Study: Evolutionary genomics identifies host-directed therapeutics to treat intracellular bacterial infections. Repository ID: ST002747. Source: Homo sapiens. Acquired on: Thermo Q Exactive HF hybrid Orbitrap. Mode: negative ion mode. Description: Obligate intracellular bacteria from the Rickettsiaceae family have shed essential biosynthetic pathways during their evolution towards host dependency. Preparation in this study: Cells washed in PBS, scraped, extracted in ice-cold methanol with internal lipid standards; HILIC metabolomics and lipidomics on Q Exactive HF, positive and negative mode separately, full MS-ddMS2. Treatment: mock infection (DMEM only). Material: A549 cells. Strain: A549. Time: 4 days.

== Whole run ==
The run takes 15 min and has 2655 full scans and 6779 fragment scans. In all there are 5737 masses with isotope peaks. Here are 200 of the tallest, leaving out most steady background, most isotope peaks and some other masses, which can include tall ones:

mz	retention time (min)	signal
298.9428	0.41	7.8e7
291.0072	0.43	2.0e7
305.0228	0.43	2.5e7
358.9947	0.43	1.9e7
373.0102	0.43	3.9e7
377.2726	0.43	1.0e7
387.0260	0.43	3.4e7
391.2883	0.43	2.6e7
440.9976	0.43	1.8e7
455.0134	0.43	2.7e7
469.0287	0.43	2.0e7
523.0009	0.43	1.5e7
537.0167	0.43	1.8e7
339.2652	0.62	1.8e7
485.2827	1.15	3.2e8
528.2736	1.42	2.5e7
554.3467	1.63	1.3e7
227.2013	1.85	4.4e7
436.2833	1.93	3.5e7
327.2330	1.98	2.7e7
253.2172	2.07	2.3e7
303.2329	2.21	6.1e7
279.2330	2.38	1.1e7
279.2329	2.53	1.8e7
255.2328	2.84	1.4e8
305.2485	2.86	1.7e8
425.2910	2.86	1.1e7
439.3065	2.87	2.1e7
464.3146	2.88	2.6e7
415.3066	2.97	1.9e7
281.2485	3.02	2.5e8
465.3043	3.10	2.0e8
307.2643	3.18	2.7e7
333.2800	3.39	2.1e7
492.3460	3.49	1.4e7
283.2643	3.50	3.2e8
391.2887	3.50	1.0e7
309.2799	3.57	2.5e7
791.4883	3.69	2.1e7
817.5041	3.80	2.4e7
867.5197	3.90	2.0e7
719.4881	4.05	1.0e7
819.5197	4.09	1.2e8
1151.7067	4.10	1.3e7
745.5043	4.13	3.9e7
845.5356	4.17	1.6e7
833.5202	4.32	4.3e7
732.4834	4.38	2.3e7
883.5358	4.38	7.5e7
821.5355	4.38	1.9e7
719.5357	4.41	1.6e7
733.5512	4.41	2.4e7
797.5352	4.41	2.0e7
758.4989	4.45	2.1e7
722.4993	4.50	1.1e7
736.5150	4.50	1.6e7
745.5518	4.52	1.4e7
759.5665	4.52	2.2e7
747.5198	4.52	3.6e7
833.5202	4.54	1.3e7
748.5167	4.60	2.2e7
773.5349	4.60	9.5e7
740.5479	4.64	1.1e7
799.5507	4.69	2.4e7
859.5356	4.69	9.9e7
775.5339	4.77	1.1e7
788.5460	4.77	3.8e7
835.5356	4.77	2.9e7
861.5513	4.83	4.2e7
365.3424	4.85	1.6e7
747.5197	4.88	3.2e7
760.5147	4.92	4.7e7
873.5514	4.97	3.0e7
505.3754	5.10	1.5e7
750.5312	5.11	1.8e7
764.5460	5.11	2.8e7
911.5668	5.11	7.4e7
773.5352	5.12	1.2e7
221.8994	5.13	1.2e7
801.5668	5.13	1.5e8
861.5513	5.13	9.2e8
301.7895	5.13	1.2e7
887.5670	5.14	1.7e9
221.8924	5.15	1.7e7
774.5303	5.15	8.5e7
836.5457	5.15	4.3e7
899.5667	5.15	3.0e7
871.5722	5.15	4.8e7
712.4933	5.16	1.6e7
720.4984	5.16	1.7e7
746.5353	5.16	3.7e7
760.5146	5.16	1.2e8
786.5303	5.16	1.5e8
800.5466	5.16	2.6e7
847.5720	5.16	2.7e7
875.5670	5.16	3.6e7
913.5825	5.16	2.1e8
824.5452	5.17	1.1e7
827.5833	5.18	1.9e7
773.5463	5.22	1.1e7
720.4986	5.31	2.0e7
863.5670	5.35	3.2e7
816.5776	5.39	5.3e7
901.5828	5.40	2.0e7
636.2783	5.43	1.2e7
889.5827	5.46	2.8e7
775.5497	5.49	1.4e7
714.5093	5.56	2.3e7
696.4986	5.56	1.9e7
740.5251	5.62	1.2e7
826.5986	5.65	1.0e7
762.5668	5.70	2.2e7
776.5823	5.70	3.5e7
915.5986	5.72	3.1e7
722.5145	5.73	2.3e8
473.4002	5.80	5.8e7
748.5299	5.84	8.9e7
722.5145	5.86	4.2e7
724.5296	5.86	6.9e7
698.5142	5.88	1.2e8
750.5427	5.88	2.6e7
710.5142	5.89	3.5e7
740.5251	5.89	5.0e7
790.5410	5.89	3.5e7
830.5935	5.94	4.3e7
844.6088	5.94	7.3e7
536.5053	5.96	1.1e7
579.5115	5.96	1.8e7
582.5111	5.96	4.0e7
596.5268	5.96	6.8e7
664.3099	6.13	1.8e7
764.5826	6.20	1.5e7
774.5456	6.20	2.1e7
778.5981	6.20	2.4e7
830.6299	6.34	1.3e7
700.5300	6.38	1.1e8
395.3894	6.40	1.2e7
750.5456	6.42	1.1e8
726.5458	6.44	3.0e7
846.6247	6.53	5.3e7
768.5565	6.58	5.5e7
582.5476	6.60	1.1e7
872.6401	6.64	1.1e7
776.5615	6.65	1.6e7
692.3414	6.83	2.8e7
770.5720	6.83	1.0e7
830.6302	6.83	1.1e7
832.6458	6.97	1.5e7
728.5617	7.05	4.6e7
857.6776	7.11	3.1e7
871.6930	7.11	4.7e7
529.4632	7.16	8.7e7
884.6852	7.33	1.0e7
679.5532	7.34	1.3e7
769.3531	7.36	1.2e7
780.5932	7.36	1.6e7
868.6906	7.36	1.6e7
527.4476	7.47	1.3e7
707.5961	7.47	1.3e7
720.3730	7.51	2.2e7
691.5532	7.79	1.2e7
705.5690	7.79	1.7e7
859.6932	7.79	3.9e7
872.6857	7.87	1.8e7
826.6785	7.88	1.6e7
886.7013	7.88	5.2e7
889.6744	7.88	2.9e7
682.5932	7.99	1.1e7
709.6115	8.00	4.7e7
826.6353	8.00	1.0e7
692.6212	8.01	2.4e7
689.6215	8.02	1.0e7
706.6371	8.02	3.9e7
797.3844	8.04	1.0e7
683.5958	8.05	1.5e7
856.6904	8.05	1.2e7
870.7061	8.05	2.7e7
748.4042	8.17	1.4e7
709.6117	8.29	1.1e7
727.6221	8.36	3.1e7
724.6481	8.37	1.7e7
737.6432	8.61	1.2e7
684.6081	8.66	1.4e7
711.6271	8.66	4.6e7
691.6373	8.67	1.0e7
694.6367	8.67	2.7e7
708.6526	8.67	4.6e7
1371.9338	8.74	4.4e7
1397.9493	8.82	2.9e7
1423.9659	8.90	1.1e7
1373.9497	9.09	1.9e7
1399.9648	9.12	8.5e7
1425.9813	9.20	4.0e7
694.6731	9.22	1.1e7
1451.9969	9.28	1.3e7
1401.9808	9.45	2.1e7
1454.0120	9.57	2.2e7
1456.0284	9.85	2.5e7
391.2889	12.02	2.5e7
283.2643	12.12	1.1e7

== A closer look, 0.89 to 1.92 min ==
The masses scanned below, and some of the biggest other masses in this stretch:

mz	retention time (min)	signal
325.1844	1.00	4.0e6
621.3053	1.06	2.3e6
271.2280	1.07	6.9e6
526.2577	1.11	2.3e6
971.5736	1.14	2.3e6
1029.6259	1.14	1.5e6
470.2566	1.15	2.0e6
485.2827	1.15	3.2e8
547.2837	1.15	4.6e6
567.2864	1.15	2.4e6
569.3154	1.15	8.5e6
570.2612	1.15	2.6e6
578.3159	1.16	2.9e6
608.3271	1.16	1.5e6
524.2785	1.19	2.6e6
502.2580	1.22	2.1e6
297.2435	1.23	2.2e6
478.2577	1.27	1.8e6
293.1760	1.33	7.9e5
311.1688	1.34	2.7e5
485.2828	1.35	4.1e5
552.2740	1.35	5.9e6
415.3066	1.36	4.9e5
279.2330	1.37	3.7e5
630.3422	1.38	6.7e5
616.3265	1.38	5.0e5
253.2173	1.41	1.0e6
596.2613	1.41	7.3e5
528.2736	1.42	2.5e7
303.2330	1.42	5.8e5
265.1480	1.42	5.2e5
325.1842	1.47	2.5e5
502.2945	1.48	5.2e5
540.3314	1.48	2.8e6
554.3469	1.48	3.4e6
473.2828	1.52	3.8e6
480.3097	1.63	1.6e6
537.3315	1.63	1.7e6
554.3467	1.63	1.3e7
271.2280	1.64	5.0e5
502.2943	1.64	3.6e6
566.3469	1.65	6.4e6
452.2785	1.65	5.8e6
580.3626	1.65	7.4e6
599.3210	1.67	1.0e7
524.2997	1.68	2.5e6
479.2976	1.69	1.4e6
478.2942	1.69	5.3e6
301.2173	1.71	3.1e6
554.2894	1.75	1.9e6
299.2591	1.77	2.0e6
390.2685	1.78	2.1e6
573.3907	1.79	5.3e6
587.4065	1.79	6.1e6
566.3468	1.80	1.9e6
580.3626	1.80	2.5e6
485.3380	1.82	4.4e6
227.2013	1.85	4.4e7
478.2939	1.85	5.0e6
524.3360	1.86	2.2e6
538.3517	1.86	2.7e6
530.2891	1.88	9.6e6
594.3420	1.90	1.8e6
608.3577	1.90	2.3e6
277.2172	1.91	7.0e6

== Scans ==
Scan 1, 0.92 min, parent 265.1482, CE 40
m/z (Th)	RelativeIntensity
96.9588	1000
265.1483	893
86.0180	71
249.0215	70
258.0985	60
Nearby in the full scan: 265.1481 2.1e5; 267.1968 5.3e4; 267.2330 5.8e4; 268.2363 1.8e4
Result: Tentative composition C12H25O4S-.

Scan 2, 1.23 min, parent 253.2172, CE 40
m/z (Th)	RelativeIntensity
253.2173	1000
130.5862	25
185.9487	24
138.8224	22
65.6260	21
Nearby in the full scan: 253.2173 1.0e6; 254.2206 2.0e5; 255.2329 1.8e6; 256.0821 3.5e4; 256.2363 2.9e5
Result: Tentative composition C16H29O2-. A better scan would help confirm this.

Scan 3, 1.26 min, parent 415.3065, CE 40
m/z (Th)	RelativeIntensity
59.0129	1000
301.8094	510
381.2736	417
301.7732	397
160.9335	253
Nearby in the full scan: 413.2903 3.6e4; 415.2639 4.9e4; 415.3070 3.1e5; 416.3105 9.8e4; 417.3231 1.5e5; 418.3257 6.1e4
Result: Tentative composition C23H43O6-. A better scan would help confirm this. Some main peaks are unassigned, so the spectrum may be mixed.

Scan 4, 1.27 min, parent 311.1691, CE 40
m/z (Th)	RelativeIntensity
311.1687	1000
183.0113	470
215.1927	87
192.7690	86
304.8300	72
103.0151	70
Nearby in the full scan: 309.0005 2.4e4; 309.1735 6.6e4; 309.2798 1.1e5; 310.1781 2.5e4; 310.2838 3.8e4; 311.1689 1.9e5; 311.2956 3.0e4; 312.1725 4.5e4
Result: Tentative composition C17H27O3S-.
Peaks:
  311.1687 = C17H27O3S- precursor
  183.0113 = C8H7O3S-

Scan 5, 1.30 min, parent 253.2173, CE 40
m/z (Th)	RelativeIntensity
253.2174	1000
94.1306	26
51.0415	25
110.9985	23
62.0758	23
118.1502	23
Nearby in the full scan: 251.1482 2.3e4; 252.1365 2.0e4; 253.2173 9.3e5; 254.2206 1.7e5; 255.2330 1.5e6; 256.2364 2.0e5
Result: Tentative composition C16H29O2-. A better scan would help confirm this.

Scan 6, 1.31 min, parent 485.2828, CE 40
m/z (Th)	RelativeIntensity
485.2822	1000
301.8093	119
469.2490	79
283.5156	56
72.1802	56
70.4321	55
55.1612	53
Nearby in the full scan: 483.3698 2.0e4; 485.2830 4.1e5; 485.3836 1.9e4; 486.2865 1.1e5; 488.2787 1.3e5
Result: Tentative composition C29H42O4P-. A better scan would help confirm this.

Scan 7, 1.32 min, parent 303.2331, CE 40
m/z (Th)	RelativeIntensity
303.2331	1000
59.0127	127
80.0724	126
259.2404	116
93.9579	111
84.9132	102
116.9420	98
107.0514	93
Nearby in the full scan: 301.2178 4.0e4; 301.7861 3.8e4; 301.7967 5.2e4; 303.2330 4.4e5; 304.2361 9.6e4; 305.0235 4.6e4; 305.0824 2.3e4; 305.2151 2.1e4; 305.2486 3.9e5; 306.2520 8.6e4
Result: Ion formula C20H31O2-; adduct and structure open. A better scan would help confirm this.

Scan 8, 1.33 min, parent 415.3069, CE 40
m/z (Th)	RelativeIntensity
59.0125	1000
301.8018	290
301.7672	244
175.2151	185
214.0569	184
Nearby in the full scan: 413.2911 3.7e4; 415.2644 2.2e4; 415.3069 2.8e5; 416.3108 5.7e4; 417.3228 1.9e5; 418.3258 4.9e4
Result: Tentative composition C23H43O6-.

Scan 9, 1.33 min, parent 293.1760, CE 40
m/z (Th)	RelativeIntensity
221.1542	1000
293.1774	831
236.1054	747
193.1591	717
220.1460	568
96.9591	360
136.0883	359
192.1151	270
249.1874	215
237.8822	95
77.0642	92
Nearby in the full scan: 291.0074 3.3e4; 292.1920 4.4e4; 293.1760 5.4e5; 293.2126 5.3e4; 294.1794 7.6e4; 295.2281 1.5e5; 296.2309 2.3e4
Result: Candidate ion formulas, none certain: C17H25O4-, score 0.88. Assuming C17H25O4-: peaks explained: 221.1542 C14H21O2-, 193.1591 C13H21O-. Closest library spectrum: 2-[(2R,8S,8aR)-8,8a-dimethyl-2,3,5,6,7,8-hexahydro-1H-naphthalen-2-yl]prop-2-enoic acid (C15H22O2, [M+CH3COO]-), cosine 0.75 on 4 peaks; too weak to name it.

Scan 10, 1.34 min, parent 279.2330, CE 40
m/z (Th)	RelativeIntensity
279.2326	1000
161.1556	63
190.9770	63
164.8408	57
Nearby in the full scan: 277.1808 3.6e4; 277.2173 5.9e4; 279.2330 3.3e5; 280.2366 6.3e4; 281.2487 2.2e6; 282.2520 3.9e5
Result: Tentative composition C18H31O2-.

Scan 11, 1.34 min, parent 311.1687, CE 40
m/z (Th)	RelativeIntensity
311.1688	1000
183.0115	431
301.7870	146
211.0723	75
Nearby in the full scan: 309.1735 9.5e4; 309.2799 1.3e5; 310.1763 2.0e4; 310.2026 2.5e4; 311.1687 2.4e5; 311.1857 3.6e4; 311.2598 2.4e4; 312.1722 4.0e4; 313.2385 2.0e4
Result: Tentative composition C17H27O3S-.
Candidates for C17H28O3S [M-H]-, with the chance of each:
  4-undecan-3-ylbenzenesulfonic acid, CCCCCCCCC(CC)c1ccc(S(=O)(=O)O)cc1, p=0.08
  4-undecylbenzenesulfonic acid, CCCCCCCCCCCc1ccc(S(=O)(=O)O)cc1, p=0.03
  other, p=0.89
Peaks:
  311.1688 = C17H27O3S- precursor
  183.0115 = C8H7O3S-

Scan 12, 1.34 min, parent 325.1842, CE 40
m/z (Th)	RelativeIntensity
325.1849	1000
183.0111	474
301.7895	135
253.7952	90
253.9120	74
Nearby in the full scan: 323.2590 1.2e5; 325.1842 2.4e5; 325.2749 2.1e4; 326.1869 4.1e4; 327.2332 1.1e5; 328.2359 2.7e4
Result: Tentative composition C18H29O3S-. A better scan would help confirm this.
Candidates for C18H30O3S [M-H]-, with the chance of each:
  Dodecylbenzenesulfonic acid, CCCCCCCCCCCCc1ccc(S(=O)(=O)O)cc1, p=0.21
  4-dodecan-3-ylbenzenesulfonic acid, CCCCCCCCCC(CC)c1ccc(S(=O)(=O)O)cc1, p=0.09
  2-dodecylbenzenesulfonic acid, CCCCCCCCCCCCc1ccccc1S(=O)(=O)O, p=0.07
  other, p=0.63
Peaks:
  325.1849 = C18H29O3S- precursor
  183.0111 = C8H7O3S-

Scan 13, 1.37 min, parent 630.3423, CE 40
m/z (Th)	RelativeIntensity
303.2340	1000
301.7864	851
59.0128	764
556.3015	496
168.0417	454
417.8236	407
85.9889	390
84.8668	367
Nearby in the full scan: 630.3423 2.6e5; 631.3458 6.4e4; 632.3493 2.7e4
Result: Tentative composition C31H53NO10P-.

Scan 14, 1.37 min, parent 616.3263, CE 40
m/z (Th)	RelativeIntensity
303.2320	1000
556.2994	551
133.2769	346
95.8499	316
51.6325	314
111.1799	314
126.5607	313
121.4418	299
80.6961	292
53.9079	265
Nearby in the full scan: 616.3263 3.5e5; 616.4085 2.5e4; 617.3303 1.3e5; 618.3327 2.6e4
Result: Tentative composition C30H51NO10P-. A better scan would help confirm this. Some main peaks are unassigned, so the spectrum may be mixed.

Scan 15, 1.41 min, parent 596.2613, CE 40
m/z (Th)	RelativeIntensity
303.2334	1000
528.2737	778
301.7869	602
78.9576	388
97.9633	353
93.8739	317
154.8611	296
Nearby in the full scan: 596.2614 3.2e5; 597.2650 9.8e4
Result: Tentative composition C27H44NNaO10P-. This ion alone may not settle the call.

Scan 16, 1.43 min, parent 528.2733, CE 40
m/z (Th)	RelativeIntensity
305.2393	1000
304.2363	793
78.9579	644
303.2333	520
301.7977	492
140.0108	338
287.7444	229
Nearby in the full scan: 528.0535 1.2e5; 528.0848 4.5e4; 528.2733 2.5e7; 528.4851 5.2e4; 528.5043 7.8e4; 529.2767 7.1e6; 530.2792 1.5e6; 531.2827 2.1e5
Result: Tentative composition C26H43NO8P-. A better scan would help confirm this.

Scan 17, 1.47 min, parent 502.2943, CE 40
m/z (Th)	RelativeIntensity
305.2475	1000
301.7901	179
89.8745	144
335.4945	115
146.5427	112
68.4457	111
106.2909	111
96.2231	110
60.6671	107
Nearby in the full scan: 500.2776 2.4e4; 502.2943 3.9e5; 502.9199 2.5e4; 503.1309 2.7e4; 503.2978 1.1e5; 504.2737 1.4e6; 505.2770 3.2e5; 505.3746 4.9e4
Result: C25H45NO7P-; most likely C25H46NO7P as [M-H]-. No structure assigned. Class: Glycerophospholipids.
Peaks:
  305.2475 = C20H33O2-

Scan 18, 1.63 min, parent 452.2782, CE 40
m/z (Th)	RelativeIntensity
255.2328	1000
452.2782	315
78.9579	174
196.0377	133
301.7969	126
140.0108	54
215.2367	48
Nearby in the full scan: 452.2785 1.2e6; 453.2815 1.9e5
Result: LPE 16:0, C21H44NO7P, [M-H]-; lysophosphatidylethanolamine by its class-specific fragments.
Peaks:
  452.2782 = C21H43NO7P- precursor
  255.2328 = C16H31O2-
  196.0377 = C5H11NO5P-
  140.0108 = C2H7NO4P-

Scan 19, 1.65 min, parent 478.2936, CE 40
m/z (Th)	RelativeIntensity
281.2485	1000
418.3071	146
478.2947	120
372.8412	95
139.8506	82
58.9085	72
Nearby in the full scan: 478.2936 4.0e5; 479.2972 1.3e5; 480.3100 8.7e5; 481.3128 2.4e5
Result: Tentatively the lipid LPE 18:1 (C23H46NO7P, [M-H]-). A better scan would help confirm this.
Peaks:
  478.2947 = C23H45NO7P- precursor
  281.2485 = C18H33O2-

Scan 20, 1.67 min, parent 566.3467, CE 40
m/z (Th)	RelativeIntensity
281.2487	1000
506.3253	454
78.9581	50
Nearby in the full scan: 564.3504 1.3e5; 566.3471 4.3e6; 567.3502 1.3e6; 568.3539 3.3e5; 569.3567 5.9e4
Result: LPC 18:1, C26H52NO7P, [M+HCOO]-; lysophosphatidylcholine by its class-specific fragments.
Peaks:
  506.3253 = C25H49NO7P-
  281.2487 = C18H33O2-
  78.9581 = O3P-

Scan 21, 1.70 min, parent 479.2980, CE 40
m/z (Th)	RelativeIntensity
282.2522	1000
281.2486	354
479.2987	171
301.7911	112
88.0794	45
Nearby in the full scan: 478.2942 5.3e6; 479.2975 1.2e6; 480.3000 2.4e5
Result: Ion formula C23H45NO7P-; adduct and structure open. The selected precursor is its M+1 isotope peak.

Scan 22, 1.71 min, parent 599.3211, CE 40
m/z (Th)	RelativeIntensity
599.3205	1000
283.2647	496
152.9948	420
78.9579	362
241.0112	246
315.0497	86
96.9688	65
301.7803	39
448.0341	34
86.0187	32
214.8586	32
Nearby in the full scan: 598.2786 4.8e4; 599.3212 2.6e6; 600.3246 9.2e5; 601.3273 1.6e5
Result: [M-H]- of LPI 18:0, C27H53O12P (rule-based lipid annotation). The spectrum gives chain length, not branching or attachment site.
Peaks:
  599.3205 = C27H52O12P- precursor
  283.2647 = C18H35O2-
  241.0112 = C6H10O8P-
  152.9948 = C3H6O5P-
  96.9688 = H2O4P-

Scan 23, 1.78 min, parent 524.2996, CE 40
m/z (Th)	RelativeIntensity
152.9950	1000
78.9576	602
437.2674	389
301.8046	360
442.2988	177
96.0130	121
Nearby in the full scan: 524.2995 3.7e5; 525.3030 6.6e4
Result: Comes out with scan 19, and the two masses fit one molecule, C23H46NO7P, as [M-H]- there and [M+HCOO]- here. So this ion is probably C24H47NO9P-.
Peaks:
  437.2674 = C21H42O7P-
  152.9950 = C3H6O5P-

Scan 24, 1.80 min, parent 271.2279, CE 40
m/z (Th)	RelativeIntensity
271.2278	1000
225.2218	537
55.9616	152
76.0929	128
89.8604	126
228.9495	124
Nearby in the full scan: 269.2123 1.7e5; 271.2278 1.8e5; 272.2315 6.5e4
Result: Tentative composition C16H31O3-. Class: Fatty Acyls.
Peaks:
  271.2278 = C16H31O3- precursor
  225.2218 = C15H29O-

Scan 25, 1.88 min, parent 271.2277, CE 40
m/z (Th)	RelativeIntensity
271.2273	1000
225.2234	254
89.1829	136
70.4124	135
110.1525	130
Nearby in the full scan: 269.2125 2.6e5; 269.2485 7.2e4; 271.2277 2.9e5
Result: Tentative composition C16H31O3-. A better scan would help confirm this.

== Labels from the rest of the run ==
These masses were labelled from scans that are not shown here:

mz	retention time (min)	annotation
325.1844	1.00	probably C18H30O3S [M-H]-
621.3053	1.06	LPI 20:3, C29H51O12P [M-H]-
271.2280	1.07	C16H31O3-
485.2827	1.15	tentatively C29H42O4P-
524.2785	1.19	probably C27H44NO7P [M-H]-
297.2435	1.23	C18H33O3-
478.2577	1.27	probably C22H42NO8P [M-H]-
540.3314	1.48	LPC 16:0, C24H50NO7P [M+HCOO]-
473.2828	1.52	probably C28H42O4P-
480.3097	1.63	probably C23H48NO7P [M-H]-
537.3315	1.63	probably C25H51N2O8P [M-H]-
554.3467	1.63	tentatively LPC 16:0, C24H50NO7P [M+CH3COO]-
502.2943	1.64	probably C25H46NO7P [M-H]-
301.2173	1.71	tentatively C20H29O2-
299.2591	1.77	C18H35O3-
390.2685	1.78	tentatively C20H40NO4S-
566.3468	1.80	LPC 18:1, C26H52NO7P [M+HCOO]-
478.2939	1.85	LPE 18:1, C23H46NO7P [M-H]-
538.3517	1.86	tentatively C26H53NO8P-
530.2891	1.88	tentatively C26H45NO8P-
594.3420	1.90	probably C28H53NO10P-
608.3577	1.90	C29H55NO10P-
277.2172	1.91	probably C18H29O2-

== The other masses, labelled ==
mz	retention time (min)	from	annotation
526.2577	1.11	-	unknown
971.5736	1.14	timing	probably [2M-H]- of the molecule that gives 485.2827 (tentatively C29H43O4P)
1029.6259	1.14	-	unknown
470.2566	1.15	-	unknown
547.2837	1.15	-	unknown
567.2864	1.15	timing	probably [M-H+CH3COONa]- of the molecule that gives 485.2827 (tentatively C29H43O4P)
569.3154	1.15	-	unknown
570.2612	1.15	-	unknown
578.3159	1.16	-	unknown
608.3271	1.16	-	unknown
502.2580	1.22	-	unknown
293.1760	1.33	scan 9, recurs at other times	unknown (perhaps background, or a peak's tail)
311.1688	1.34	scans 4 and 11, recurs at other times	tentatively C17H27O3S- (perhaps background, or a peak's tail)
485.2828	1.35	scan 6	tentatively C29H42O4P-
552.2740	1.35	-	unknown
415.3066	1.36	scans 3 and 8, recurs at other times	tentatively C23H43O6- (the spectrum may be mixed) (perhaps background, or a peak's tail)
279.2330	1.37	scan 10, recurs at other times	tentatively C18H31O2- (perhaps background, or a peak's tail)
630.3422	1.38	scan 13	tentatively C31H53NO10P-
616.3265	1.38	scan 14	tentatively C30H51NO10P- (the spectrum may be mixed)
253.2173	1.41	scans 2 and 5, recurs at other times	tentatively C16H29O2- (perhaps background, or a peak's tail)
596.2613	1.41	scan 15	tentatively C27H44NNaO10P-
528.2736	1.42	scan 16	tentatively C26H43NO8P-
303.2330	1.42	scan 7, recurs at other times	probably C20H31O2- (perhaps background, or a peak's tail)
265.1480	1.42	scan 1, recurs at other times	tentatively C12H25O4S- (perhaps background, or a peak's tail)
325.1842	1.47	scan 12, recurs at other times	tentatively C18H29O3S- (perhaps background, or a peak's tail)
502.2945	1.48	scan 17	probably C25H46NO7P [M-H]-
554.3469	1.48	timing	probably [M+CH3COO]- of the molecule that gives 540.3314 (LPC 16:0)
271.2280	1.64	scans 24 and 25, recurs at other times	tentatively C16H31O3- (perhaps background, or a peak's tail)
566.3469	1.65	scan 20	LPC 18:1, C26H52NO7P [M+HCOO]-
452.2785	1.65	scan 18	LPE 16:0, C21H44NO7P [M-H]-
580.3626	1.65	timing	probably [M+CH3COO]- of the molecule that gives 566.3469 (LPC 18:1)
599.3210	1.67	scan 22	LPI 18:0, C27H53O12P [M-H]-
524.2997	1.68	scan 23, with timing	probably [M+HCOO]- of the molecule that gives 478.2942 (tentatively LPE 18:1)
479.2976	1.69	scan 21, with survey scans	probably an isotope peak of 478.2942
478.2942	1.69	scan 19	tentatively LPE 18:1, C23H46NO7P [M-H]-
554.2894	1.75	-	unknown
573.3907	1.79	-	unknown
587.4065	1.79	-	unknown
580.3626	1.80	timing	probably [M+CH3COO]- of the molecule that gives 566.3468 (LPC 18:1)
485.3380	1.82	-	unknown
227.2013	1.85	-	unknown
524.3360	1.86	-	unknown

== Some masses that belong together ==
- At 1.15 min, 3 masses probably come from one molecule, C29H43O4P: 485.2827 [M-H]-, 567.2864 [M-H+CH3COONa]- and 971.5736 [2M-H]-.
- At 1.48 min, 2 masses probably come from one molecule, LPC 16:0 (C24H50NO7P): 540.3314 [M+HCOO]- and 554.3469 [M+CH3COO]-.
- At 1.65 min, 2 masses probably come from one molecule, LPC 18:1 (C26H52NO7P): 566.3469 [M+HCOO]- and 580.3626 [M+CH3COO]-.
- At 1.69 min, 2 masses probably come from one molecule, tentatively LPE 18:1 (C23H46NO7P): 478.2942 [M-H]- and 524.2997 [M+HCOO]-.
- At 1.80 min, 2 masses probably come from one molecule, LPC 18:1 (C26H52NO7P): 566.3468 [M+HCOO]- and 580.3626 [M+CH3COO]-.